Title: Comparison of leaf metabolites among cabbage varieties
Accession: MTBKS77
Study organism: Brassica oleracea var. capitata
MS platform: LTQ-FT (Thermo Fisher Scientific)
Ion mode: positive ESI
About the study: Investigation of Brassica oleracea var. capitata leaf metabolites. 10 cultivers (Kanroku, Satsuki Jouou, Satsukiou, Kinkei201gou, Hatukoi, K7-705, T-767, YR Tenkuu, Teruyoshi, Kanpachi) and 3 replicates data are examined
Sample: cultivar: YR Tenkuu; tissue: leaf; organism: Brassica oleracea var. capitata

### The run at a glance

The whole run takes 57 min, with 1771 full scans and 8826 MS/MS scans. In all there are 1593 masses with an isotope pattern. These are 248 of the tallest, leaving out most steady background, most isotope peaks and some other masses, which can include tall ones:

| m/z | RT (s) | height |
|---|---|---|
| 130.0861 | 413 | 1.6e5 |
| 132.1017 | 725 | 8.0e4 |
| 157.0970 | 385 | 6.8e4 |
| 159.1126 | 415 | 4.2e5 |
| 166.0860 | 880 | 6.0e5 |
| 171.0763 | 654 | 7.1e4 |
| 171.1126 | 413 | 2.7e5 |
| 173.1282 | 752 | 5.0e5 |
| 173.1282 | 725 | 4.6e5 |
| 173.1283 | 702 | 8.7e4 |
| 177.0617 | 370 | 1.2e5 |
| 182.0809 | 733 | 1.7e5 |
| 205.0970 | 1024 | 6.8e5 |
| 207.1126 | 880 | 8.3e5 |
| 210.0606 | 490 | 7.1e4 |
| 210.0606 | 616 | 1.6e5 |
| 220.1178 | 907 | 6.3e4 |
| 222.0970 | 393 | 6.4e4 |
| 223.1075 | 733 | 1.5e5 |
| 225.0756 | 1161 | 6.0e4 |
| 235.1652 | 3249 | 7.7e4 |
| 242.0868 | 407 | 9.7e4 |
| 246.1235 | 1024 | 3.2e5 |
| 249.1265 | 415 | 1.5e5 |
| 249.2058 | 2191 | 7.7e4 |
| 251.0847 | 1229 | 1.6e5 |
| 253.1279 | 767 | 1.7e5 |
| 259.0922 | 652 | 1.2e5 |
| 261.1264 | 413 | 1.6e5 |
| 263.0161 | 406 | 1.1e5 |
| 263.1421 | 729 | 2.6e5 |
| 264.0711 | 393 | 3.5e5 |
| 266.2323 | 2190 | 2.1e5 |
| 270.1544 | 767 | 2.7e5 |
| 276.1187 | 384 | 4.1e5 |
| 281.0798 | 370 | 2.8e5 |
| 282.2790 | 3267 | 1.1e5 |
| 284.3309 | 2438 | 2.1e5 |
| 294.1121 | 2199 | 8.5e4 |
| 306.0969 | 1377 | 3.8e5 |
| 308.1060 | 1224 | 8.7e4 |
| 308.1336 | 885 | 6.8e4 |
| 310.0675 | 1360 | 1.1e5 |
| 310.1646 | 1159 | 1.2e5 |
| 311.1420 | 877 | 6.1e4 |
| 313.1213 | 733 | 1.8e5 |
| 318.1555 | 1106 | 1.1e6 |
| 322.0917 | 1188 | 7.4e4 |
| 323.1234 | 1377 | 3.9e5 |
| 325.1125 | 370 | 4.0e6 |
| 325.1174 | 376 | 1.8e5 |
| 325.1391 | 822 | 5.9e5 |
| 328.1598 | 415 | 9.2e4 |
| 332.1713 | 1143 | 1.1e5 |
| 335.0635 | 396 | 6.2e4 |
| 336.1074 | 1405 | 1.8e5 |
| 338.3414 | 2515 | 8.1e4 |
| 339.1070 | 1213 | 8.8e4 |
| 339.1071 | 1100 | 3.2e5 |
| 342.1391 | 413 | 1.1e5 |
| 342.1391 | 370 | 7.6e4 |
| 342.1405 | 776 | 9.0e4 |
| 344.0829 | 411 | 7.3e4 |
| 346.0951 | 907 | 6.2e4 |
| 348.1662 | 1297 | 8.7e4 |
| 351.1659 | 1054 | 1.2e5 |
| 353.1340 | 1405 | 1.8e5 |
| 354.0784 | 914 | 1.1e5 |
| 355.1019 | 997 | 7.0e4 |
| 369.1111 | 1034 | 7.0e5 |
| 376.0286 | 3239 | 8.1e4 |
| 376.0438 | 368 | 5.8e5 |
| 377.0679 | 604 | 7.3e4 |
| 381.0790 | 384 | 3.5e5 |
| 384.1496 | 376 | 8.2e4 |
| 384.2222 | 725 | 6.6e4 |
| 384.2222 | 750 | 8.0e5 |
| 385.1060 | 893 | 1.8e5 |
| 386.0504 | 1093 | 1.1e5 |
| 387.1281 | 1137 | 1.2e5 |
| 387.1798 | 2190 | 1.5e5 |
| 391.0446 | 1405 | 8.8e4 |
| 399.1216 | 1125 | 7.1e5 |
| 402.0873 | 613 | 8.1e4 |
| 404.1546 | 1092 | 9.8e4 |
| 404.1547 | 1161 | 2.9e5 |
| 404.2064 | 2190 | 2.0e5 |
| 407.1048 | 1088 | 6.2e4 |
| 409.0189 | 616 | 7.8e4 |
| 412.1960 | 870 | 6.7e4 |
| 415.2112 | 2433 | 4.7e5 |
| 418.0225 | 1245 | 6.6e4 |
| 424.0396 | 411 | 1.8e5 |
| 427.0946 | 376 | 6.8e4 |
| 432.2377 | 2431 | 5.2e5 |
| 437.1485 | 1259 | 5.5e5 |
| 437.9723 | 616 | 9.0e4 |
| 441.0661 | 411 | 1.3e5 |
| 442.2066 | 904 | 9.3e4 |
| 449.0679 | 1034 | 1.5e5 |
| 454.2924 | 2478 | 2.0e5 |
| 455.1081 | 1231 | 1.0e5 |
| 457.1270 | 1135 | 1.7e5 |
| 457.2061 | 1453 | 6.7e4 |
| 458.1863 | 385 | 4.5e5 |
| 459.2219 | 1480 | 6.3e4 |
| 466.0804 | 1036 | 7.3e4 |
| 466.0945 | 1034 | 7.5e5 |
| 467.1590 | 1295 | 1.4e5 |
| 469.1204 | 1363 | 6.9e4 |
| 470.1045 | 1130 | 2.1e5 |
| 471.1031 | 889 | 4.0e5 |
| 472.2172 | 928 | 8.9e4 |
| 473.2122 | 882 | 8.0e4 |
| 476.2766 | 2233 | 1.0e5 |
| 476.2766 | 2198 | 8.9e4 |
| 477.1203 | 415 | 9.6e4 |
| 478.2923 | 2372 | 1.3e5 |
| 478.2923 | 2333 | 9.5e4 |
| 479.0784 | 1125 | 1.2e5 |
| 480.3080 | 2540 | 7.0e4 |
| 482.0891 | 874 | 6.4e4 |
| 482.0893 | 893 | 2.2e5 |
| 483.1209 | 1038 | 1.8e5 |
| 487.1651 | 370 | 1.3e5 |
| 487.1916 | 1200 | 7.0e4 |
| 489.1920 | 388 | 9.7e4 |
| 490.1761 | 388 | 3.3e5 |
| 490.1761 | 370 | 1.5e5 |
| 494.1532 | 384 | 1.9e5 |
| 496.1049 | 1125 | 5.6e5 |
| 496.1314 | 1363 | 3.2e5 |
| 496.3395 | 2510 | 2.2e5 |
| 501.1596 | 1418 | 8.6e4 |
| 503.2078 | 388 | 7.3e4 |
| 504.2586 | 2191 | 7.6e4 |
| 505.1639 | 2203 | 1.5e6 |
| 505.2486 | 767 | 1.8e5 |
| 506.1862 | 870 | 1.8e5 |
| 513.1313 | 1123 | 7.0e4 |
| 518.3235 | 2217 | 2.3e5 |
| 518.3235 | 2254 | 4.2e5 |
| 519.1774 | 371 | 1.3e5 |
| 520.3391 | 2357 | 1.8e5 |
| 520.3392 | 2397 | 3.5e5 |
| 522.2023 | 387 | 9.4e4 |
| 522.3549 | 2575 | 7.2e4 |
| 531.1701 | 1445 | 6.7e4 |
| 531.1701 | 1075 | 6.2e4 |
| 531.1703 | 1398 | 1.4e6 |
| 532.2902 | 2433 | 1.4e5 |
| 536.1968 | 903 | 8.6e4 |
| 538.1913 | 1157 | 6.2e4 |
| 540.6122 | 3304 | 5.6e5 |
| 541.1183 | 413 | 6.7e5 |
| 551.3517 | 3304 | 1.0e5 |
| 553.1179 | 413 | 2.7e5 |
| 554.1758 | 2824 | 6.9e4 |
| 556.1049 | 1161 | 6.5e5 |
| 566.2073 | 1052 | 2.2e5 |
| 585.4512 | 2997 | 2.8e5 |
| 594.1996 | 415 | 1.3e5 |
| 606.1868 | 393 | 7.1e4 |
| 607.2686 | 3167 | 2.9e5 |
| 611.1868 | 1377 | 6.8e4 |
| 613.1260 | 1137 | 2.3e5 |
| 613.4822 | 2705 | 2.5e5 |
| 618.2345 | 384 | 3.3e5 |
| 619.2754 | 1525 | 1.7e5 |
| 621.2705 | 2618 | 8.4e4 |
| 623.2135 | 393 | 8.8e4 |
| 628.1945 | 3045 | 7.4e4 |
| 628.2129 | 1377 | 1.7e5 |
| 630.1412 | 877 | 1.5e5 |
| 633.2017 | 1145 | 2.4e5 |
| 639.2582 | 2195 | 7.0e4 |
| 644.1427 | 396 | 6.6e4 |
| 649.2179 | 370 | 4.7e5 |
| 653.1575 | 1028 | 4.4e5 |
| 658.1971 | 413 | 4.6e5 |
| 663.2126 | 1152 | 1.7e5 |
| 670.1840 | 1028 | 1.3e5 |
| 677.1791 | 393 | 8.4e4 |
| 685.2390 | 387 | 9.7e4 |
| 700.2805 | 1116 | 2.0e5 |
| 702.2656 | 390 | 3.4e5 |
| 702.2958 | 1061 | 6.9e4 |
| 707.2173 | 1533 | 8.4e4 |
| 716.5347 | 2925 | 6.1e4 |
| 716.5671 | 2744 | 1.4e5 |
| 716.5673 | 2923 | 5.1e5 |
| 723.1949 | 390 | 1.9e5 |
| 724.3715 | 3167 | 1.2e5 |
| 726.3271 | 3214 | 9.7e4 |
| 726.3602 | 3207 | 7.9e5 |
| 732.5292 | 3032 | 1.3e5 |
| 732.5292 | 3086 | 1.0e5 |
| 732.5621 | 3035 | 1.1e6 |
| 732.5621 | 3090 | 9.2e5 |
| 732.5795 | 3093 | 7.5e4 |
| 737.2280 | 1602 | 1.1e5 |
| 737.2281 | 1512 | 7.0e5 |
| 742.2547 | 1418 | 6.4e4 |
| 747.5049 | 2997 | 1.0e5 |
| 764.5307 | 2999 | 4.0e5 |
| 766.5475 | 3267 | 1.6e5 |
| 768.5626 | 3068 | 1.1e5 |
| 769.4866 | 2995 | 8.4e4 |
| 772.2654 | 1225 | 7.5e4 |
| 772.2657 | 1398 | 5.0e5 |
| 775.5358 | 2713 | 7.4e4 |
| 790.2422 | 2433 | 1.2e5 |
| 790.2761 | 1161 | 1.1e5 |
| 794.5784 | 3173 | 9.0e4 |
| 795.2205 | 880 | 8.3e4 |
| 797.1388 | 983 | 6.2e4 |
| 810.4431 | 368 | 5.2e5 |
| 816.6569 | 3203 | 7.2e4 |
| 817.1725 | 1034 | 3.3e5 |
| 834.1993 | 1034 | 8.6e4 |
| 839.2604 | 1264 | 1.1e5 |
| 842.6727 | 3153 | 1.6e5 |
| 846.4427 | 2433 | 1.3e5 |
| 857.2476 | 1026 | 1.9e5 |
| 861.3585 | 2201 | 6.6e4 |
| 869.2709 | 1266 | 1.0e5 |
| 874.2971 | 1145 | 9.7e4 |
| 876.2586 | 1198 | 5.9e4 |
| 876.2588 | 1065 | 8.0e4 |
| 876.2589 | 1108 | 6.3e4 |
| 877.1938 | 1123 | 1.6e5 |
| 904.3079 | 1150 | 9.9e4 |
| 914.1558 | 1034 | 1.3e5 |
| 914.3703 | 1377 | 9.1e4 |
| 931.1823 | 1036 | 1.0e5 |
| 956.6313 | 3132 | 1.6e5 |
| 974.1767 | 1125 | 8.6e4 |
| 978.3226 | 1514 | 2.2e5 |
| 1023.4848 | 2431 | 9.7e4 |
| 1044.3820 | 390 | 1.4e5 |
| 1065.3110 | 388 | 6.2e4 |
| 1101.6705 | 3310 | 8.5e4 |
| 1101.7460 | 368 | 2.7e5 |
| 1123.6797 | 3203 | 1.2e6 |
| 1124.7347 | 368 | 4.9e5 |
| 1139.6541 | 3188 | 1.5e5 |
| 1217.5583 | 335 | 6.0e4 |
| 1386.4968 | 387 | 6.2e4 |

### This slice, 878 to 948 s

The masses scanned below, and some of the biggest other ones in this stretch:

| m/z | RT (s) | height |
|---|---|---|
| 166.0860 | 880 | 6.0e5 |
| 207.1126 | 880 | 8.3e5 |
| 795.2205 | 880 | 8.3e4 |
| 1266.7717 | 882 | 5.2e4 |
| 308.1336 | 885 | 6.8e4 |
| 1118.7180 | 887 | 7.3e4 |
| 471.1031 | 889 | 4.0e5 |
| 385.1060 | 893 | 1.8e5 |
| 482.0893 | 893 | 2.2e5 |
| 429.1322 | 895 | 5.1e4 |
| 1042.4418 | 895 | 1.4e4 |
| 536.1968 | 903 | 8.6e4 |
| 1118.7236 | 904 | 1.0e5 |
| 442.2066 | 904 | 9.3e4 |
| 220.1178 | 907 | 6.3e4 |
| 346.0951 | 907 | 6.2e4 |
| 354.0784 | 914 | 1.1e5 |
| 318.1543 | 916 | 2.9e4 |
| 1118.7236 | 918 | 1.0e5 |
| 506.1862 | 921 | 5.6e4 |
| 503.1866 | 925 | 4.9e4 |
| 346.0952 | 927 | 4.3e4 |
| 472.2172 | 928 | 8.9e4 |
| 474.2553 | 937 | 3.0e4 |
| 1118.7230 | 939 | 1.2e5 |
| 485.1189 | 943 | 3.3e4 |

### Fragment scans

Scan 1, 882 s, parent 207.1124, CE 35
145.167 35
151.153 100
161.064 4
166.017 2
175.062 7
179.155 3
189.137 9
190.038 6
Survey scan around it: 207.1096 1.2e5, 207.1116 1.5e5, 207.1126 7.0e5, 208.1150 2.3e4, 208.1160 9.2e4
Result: Tentative composition C11H15N2O2+. Another ion of the same compound would help confirm this. Some main peaks are unassigned, so the spectrum may be mixed.

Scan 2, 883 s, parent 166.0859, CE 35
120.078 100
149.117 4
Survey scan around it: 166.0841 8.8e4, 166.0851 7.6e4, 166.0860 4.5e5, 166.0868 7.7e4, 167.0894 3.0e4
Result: Tentative composition C9H12NO2+. A better scan would help confirm this.

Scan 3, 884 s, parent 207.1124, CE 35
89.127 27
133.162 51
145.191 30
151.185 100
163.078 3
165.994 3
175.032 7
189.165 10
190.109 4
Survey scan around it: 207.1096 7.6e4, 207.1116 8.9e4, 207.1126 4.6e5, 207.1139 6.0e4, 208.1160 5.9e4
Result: Tentative composition C11H15N2O2+. Another ion of the same compound would help confirm this. Some main peaks are unassigned, so the spectrum may be mixed.

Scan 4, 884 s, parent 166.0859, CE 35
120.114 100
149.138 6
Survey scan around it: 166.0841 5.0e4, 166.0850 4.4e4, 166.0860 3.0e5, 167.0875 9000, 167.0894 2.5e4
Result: Tentative composition C9H12NO2+. A better scan would help confirm this. Some main peaks are unassigned, so the spectrum may be mixed.

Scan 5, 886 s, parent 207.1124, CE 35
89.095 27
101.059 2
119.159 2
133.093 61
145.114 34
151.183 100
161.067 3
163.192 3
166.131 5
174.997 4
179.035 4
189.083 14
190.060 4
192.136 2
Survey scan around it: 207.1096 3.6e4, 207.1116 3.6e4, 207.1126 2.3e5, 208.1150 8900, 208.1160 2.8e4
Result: Tentative composition C11H15N2O2+. Another ion of the same compound would help confirm this. Some main peaks are unassigned, so the spectrum may be mixed.

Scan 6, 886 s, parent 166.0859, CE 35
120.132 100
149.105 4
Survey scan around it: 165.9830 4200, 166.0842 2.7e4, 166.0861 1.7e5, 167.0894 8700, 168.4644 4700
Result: Ion formula C9H12NO2+; adduct and structure open. A better scan would help confirm this. Some main peaks are unassigned, so the spectrum may be mixed.

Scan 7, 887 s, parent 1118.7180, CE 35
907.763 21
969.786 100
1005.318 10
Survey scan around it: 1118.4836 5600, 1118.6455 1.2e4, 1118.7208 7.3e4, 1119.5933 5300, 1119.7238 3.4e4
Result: Tentative composition C60H96N9O11+. Another ion of the same compound would help confirm this. Some main peaks are unassigned, so the spectrum may be mixed.

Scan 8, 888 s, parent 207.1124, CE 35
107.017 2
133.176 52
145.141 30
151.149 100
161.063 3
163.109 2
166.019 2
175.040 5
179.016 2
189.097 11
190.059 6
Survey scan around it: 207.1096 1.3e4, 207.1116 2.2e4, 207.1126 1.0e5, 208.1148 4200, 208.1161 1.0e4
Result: Tentative composition C11H15N2O2+. Another ion of the same compound would help confirm this. Some main peaks are unassigned, so the spectrum may be mixed.

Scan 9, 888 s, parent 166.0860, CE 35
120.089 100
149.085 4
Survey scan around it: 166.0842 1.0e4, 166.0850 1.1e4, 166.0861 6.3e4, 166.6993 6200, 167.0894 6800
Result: Tentative composition C9H12NO2+. Some main peaks are unassigned, so the spectrum may be mixed.

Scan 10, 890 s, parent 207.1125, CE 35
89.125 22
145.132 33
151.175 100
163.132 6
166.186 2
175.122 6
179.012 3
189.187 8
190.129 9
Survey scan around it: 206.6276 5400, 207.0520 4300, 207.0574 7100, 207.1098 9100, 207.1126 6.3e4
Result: Tentative composition C11H15N2O2+. Another ion of the same compound would help confirm this. Some main peaks are unassigned, so the spectrum may be mixed.

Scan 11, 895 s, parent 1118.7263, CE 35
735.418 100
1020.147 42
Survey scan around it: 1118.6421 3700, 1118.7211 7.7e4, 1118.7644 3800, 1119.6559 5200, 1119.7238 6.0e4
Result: Tentative composition C60H96N9O11+. Another ion of the same compound would help confirm this. (p = 0.71)

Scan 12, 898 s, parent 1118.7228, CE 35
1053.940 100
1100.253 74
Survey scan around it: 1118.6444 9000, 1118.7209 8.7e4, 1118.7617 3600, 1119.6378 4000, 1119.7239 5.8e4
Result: Tentative composition C60H96N9O11+. Another ion of the same compound would help confirm this. Some main peaks are unassigned, so the spectrum may be mixed.

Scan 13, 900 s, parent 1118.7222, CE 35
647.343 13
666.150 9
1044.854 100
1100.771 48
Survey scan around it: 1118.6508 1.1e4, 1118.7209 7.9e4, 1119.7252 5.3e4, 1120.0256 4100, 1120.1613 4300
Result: Tentative composition C60H96N9O11+. Another ion of the same compound would help confirm this. Some main peaks are unassigned, so the spectrum may be mixed.

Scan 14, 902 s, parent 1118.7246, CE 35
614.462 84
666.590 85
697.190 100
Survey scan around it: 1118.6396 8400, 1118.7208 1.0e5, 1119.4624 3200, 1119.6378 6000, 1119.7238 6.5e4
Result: Tentative composition C60H96N9O11+. Another ion of the same compound would help confirm this. Some main peaks are unassigned, so the spectrum may be mixed.

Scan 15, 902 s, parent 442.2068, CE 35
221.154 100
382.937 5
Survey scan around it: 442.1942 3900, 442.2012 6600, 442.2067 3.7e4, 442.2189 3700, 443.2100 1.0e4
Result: Reads as siloxane background ion. A better scan would help confirm this. (p = 0.93)

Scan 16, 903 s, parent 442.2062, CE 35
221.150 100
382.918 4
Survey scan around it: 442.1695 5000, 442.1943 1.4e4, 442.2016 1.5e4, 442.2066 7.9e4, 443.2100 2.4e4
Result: Reads as siloxane background ion. A better scan would help confirm this. (p = 0.93)

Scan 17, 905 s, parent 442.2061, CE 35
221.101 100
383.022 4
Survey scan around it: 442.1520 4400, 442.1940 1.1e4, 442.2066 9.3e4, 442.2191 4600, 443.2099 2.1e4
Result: Reads as siloxane background ion. A better scan would help confirm this. (p = 0.93)

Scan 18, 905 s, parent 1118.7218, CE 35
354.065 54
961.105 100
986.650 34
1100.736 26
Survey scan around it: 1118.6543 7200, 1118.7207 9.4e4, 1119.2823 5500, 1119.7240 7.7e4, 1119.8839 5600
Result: Tentative composition C60H96N9O11+. Another ion of the same compound would help confirm this. Some main peaks are unassigned, so the spectrum may be mixed.

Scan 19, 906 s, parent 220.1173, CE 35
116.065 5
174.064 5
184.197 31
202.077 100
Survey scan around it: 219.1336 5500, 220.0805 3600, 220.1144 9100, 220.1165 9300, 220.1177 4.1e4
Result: Ion formula C9H18NO5+; adduct and structure open. A better scan would help confirm this. Some main peaks are unassigned, so the spectrum may be mixed.

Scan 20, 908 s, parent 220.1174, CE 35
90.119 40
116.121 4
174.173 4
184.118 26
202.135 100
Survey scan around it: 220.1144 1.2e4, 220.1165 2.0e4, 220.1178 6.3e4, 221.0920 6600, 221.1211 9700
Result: Ion formula C9H18NO5+; adduct and structure open. A better scan would help confirm this. Some main peaks are unassigned, so the spectrum may be mixed.

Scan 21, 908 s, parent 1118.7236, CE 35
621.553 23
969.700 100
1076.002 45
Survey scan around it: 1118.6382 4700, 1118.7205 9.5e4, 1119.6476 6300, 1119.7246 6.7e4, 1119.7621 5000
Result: Tentative composition C60H96N9O11+. Another ion of the same compound would help confirm this. (p = 0.72)

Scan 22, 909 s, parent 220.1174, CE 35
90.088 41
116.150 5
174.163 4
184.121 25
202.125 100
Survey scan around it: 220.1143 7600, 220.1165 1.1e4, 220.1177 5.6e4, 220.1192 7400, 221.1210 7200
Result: Ion formula C9H18NO5+; adduct and structure open. A better scan would help confirm this. Some main peaks are unassigned, so the spectrum may be mixed.

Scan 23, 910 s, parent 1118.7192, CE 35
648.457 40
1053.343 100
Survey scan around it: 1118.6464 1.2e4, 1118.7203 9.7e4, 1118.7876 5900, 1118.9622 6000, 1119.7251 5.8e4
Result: Tentative composition C60H96N9O11+. Another ion of the same compound would help confirm this. Some main peaks are unassigned, so the spectrum may be mixed.

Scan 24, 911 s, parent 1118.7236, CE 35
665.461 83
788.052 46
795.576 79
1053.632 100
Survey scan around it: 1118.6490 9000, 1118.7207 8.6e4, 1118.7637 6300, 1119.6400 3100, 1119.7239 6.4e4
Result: Tentative composition C60H96N9O11+. Another ion of the same compound would help confirm this. (p = 0.65)

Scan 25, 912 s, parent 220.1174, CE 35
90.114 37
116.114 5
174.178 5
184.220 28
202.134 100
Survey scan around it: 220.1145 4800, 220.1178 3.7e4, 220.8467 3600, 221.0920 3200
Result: Ion formula C9H18NO5+; adduct and structure open. A better scan would help confirm this. Some main peaks are unassigned, so the spectrum may be mixed.

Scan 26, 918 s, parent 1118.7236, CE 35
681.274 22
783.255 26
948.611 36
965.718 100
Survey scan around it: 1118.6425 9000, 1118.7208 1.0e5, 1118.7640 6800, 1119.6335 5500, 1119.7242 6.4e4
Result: Tentative composition C60H96N9O11+. Another ion of the same compound would help confirm this. (p = 0.77).
Fragment ions:
  681.274 C34H41N4O11+

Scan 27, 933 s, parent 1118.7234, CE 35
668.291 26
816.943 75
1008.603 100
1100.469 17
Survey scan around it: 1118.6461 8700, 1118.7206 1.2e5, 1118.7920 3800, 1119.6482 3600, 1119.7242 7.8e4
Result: Tentative composition C60H96N9O11+. Another ion of the same compound would help confirm this. (p = 0.71).
Fragment ions:
  668.291 C33H42N5O10+
  1008.603 C52H82N9O11+ (loss of C8H14)

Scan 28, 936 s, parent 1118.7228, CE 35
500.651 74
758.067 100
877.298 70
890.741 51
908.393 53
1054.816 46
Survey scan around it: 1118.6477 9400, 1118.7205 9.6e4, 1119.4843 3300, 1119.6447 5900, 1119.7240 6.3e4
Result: Tentative composition C60H96N9O11+. Another ion of the same compound would help confirm this. Some main peaks are unassigned, so the spectrum may be mixed.

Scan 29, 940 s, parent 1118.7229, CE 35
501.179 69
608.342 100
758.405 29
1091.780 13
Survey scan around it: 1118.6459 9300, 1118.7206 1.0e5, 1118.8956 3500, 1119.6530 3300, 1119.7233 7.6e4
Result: Tentative composition C60H96N9O11+. Another ion of the same compound would help confirm this. Some main peaks are unassigned, so the spectrum may be mixed.

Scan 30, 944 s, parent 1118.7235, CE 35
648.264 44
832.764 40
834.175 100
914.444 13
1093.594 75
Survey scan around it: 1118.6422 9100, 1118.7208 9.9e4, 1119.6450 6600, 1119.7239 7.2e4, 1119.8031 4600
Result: Tentative composition C60H96N9O11+. Another ion of the same compound would help confirm this. Some main peaks are unassigned, so the spectrum may be mixed.

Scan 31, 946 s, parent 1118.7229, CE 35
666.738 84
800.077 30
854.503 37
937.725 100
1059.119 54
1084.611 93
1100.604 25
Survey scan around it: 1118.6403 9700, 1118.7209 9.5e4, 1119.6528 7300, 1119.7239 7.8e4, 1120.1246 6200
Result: Tentative composition C60H96N9O11+. Another ion of the same compound would help confirm this.

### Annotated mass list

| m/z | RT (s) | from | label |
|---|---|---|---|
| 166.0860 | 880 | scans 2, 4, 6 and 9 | tentatively C9H12NO2+ |
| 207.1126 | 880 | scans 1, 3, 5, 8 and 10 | tentatively C11H15N2O2+ (the spectrum may be mixed) |
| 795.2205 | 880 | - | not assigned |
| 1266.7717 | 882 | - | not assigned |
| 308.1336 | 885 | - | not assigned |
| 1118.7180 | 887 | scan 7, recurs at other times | tentatively C60H96N9O11+ (the spectrum may be mixed) (perhaps background, or a peak's tail) |
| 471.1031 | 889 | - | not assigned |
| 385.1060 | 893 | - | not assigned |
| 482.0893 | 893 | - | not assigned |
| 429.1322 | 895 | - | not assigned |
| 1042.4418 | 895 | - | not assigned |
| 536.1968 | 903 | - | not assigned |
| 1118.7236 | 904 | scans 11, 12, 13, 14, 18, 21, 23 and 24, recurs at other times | tentatively C60H96N9O11+ (perhaps background, or a peak's tail) |
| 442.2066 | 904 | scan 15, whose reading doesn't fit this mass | not assigned |
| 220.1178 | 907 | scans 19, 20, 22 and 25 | probably C9H18NO5+ (the spectrum may be mixed) |
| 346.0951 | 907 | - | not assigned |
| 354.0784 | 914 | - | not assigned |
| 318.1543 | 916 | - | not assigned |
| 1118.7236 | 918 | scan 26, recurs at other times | tentatively C60H96N9O11+ (perhaps background, or a peak's tail) |
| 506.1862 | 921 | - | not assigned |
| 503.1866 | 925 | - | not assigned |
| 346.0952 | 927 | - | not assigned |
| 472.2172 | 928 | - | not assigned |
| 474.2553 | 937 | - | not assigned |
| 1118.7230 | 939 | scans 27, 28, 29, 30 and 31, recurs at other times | tentatively C60H96N9O11+ (perhaps background, or a peak's tail) |
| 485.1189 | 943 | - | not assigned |